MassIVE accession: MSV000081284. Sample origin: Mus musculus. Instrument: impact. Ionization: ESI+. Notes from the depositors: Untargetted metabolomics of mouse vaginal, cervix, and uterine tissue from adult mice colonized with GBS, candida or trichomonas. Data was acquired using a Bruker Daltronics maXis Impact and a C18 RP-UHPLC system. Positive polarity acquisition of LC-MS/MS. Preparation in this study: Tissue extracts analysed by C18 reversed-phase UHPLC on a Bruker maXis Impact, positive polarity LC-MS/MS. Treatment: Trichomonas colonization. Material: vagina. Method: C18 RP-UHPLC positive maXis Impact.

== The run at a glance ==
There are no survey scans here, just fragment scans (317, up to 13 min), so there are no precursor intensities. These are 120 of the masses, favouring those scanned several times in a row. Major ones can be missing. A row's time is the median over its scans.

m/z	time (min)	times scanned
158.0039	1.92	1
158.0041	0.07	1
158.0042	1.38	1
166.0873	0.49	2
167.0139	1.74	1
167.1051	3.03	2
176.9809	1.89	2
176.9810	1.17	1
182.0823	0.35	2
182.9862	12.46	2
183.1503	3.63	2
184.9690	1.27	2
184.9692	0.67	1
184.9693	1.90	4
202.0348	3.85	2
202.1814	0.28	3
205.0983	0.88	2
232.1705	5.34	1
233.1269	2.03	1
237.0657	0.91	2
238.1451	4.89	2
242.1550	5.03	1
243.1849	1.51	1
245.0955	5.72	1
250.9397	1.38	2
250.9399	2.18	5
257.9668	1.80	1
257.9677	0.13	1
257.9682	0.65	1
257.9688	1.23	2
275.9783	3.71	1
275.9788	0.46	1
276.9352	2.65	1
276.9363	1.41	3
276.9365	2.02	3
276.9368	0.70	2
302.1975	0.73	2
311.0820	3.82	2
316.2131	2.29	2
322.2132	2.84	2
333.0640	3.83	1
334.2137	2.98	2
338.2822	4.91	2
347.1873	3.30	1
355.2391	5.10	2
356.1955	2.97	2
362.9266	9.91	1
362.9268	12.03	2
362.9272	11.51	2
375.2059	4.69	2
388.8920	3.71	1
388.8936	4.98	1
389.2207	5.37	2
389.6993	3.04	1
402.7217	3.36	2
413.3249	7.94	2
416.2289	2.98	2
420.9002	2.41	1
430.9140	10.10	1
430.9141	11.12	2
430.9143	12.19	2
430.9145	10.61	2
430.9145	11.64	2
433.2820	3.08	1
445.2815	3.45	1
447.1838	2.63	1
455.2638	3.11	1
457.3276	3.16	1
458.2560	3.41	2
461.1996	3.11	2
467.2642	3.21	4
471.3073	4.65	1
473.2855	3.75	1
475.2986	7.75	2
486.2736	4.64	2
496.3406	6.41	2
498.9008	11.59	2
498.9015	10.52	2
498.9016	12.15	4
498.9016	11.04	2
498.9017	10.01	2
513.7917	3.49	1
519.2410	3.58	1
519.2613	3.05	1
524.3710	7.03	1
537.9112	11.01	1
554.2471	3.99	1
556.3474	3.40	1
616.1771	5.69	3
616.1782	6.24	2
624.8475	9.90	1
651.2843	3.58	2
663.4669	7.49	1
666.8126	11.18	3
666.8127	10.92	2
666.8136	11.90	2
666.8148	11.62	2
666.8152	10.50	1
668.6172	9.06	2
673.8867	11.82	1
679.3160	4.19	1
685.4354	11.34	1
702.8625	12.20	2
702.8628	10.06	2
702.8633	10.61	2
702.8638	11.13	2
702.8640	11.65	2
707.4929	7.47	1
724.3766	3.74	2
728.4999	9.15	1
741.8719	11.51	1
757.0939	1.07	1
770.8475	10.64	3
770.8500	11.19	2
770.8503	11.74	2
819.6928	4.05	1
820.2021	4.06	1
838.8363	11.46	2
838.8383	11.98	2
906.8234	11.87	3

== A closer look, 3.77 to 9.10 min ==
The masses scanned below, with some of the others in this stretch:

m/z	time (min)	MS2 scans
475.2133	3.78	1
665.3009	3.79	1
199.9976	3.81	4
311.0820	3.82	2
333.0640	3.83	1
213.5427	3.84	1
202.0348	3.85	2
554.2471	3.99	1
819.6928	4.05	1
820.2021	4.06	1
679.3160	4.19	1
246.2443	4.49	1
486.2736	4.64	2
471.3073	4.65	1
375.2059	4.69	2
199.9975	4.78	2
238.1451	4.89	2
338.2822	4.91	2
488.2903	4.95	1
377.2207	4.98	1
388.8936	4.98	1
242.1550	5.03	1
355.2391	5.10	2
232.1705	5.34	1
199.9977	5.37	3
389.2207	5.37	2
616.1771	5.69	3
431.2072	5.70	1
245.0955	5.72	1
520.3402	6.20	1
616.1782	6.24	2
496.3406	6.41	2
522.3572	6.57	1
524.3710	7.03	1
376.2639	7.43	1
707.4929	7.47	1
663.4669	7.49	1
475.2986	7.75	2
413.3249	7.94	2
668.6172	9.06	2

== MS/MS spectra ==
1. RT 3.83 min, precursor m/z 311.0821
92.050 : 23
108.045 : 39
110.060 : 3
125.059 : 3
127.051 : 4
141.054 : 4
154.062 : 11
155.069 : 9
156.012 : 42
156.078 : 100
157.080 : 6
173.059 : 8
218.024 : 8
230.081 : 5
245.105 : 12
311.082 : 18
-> The ion is C12H15N4O4S+. (p = 1.00). Class: Benzene and substituted derivatives.
Annotated peaks: 92.050 C6H6N+; 108.045 C6H6NO+; 154.062 C6H8N3O2+; 156.012 C6H6NO2S+; 156.078 C6H10N3O2+; 218.024 C6H8N3O4S+ loss of C6H7N; 245.105 C12H13N4O2+ loss of H2O2S; 311.082 C12H15N4O4S+ (precursor)

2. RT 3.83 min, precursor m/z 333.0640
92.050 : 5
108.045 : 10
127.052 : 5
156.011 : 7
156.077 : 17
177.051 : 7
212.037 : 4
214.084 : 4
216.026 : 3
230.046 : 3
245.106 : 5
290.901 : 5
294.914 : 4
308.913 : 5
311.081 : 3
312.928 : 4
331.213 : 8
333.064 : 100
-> C12H14N4NaO4S+; most likely C12H14N4O4S as [M+Na]+. No structure assigned. (p = 0.89). Class: Benzene and substituted derivatives.
Annotated peaks: 92.050 C6H6N+; 108.045 C6H6NO+; 156.077 C6H10N3O2+; 177.051 C6H8N3NaO2+•; 212.037 C7H11NNaO3S+; 245.106 C12H13N4O2+ loss of HNaO2S; 333.064 C12H14N4NaO4S+ (precursor)

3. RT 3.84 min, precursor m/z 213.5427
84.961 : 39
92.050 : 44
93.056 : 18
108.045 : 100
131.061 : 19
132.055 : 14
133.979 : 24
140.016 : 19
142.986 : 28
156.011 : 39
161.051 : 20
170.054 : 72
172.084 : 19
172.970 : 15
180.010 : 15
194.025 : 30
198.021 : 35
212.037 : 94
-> Not annotated.

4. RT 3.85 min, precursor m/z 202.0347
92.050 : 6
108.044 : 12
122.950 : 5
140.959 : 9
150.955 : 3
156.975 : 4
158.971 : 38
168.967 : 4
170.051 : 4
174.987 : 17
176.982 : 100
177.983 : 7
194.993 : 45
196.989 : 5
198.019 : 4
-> Reads as inorganic or metal-containing ion. (p = 0.80)

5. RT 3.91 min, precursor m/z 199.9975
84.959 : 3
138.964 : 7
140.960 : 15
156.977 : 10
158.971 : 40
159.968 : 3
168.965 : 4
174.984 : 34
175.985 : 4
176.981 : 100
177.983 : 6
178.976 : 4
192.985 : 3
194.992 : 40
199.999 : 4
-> Reads as inorganic or metal-containing ion. (p = 0.80)

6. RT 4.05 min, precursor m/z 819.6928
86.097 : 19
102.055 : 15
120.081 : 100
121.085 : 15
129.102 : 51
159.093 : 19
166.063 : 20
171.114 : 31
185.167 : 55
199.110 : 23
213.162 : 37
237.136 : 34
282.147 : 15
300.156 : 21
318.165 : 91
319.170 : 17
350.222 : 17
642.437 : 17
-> Low-mass fragments fit 120.081 C8H10N+, 102.055 C4H8NO2+, 86.097 C5H12N+.

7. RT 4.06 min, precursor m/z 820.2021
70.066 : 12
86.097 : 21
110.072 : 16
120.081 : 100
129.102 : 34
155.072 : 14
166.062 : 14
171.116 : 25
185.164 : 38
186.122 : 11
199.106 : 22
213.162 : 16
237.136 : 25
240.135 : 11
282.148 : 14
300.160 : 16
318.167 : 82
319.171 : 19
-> Low-mass fragments fit 155.072 C8H11O3+, 120.081 C8H10N+, 86.097 C5H12N+, 70.066 C4H8N+.

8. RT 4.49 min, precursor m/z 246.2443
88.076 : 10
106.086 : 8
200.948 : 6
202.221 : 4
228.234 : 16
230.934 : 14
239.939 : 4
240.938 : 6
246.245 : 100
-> The ion is C14H32NO2+. This scan alone may not settle the call.

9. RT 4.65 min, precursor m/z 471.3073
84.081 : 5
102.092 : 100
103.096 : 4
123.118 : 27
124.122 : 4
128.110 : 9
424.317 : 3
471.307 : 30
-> C24H43N2O7+; most likely C24H42N2O7 as [M+H]+. No structure assigned. (p = 0.79).
Annotated peaks: 84.081 C5H10N+; 102.092 C5H12NO+; 123.118 C9H15+; 471.307 C24H43N2O7+ (precursor)

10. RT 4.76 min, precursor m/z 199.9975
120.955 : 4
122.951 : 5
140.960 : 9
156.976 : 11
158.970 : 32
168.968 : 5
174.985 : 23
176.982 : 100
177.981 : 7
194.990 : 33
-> Reads as inorganic or metal-containing ion. (p = 0.80)

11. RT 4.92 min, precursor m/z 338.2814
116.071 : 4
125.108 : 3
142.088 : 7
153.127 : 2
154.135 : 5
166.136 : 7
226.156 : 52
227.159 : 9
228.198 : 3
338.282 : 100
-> Tentative composition C19H36N3O2+. (p = 0.58).
Annotated peaks: 116.071 C5H10NO2+; 125.108 C7H13N2+; 153.127 C10H17O+; 154.135 C8H16N3+; 166.136 C9H16N3+; 226.156 C11H20N3O2+; 228.198 C13H26NO2+; 338.282 C19H36N3O2+ (precursor)

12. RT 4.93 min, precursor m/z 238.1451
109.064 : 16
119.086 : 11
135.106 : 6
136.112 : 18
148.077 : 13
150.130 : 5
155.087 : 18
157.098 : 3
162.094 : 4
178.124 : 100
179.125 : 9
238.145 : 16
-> C13H20NO3+; most likely C13H19NO3 as [M+H]+. No structure assigned. (p = 0.84).
Annotated peaks: 119.086 C9H11+; 136.112 C9H14N+; 148.077 C9H10NO+ loss of C4H10O2; 155.087 C12H11+; 178.124 C11H16NO+ loss of C2H4O2; 238.145 C13H20NO3+ (precursor)

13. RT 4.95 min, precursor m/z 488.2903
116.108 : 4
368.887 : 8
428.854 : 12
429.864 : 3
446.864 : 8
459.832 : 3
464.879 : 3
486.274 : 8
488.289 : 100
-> Tentative composition C28H39N3NaO3+. This scan alone may not settle the call.

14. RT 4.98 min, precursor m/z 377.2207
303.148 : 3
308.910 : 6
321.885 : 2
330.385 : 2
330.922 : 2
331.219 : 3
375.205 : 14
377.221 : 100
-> Tentative composition C24H29N2O2+. This scan alone may not settle the call.

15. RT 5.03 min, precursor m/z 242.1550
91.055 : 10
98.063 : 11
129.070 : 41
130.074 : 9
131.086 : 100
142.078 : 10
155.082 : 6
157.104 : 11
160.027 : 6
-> The ion is C16H20NO+. (p = 1.00).
Annotated peaks: 91.055 C7H7+; 129.070 C10H9+; 131.086 C10H11+; 142.078 C11H10+•

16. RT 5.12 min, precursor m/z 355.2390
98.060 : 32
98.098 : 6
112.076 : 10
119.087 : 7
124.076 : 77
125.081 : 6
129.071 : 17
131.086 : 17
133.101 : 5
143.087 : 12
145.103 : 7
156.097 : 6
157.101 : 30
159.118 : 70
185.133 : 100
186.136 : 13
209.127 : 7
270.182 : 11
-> Tentative composition C22H31N2O2+. (p = 0.77).
Annotated peaks: 98.060 C5H8NO+; 98.098 C6H12N+; 112.076 C6H10NO+; 124.076 C7H10NO+; 129.071 C10H9+; 131.086 C10H11+; 133.101 C10H13+; 143.087 C11H11+; 145.103 C11H13+; 157.101 C12H13+; 159.118 C12H15+; 185.133 C14H17+

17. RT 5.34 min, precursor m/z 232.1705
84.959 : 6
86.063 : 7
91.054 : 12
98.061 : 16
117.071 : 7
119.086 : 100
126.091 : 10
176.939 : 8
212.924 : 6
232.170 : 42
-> C15H22NO+; most likely C15H21NO as [M+H]+. No structure assigned. (p = 0.94). Class: Benzene and substituted derivatives.
Annotated peaks: 91.054 C7H7+; 98.061 C5H8NO+; 117.071 C9H9+; 119.086 C9H11+; 126.091 C7H12NO+; 232.170 C15H22NO+ (precursor)

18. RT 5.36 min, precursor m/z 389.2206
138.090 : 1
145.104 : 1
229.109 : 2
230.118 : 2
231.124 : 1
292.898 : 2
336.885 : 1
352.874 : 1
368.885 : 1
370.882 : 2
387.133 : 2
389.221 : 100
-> Tentative composition C21H25N8+. This scan alone may not settle the call.

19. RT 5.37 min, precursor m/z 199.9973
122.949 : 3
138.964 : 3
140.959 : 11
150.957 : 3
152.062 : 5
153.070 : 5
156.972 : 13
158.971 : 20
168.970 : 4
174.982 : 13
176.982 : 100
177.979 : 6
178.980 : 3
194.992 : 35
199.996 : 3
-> Reads as inorganic or metal-containing ion. (p = 0.80)

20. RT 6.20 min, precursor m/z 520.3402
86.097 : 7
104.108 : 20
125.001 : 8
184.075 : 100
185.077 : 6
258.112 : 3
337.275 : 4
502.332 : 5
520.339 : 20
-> Lipid: LPC 18:2 (C26H50NO7P, [M+H]+).
Annotated peaks: 86.097 C5H12N+; 104.108 C5H14NO+; 125.001 C2H6O4P+; 184.075 C5H15NO4P+; 502.332 C26H49NO6P+ loss of H2O; 520.339 C26H51NO7P+ (precursor)

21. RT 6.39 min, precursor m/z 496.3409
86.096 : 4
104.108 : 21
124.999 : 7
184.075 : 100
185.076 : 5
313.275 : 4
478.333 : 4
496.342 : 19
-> [M+H]+ of LPC 16:0, C24H50NO7P (rule-based lipid annotation). The spectrum gives chain length, not branching or attachment site.
Annotated peaks: 104.108 C5H14NO+; 184.075 C5H15NO4P+; 478.333 C24H49NO6P+ loss of H2O; 496.342 C24H51NO7P+ (precursor)

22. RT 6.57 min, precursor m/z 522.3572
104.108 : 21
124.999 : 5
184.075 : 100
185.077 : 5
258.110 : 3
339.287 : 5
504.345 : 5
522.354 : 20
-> LPC 18:1, C26H52NO7P, [M+H]+; lysophosphatidylcholine by its class-specific fragments.
Annotated peaks: 104.108 C5H14NO+; 124.999 C2H6O4P+; 184.075 C5H15NO4P+; 504.345 C26H51NO6P+ loss of H2O; 522.354 C26H53NO7P+ (precursor)

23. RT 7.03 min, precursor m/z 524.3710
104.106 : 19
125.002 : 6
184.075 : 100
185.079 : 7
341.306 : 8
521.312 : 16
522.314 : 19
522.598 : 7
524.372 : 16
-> [M+H]+ of LPC 18:0, C26H54NO7P (rule-based lipid annotation).
Annotated peaks: 184.075 C5H15NO4P+; 341.306 C21H41O3+; 524.372 C26H55NO7P+ (precursor)

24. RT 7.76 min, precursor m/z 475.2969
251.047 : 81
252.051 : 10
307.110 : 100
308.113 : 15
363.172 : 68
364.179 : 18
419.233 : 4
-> C28H44O4P+; most likely C28H43O4P as [M+H]+. No structure assigned. (p = 0.90). Class: Organic phosphoric acids and derivatives.
Annotated peaks: 251.047 C12H12O4P+; 307.110 C16H20O4P+; 363.172 C20H28O4P+

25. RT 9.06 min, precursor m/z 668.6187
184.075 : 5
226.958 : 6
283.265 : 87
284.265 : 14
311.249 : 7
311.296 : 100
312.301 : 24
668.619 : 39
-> Tentative composition C41H82NO5+.
Annotated peaks: 283.265 C18H35O2+; 311.296 C20H39O2+; 668.619 C41H82NO5+ (precursor)

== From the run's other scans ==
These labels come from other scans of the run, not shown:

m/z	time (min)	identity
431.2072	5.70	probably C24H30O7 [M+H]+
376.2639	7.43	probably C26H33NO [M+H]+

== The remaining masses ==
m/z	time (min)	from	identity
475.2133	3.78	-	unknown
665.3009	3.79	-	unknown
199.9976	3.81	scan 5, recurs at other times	probably an inorganic or metal-containing ion (perhaps background, or a peak's tail)
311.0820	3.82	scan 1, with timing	probably [M+H]+ of the molecule that gives 333.0640 (C12H14N4O4S)
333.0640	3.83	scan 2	probably C12H14N4O4S [M+Na]+
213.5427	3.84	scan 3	unknown
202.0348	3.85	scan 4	probably an inorganic or metal-containing ion
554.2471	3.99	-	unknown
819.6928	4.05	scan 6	unknown
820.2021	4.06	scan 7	unknown
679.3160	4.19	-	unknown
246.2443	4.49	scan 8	probably C14H32NO2+
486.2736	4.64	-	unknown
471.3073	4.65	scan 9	probably C24H42N2O7 [M+H]+
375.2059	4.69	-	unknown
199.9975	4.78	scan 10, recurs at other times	probably an inorganic or metal-containing ion (perhaps background, or a peak's tail)
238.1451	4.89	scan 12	probably C13H19NO3 [M+H]+
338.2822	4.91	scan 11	tentatively C19H36N3O2+
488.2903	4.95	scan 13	tentatively C28H39N3NaO3+
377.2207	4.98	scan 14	tentatively C24H29N2O2+
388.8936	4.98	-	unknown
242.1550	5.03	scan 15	C16H20NO+
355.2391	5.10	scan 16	tentatively C22H31N2O2+
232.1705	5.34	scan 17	probably C15H21NO [M+H]+
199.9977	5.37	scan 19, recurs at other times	probably an inorganic or metal-containing ion (perhaps background, or a peak's tail)
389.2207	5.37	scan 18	tentatively C21H25N8+
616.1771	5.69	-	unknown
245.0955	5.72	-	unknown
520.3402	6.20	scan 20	LPC 18:2, C26H50NO7P [M+H]+
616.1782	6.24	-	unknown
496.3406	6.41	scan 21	LPC 16:0, C24H50NO7P [M+H]+
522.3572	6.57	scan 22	LPC 18:1, C26H52NO7P [M+H]+
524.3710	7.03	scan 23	LPC 18:0, C26H54NO7P [M+H]+
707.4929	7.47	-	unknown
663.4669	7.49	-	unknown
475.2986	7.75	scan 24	probably C28H43O4P [M+H]+
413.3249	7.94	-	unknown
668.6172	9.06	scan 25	tentatively C41H82NO5+

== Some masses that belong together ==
- At 3.83 min, 2 masses probably come from one molecule, C12H14N4O4S: 333.0640 [M+Na]+ and 311.0820 [M+H]+.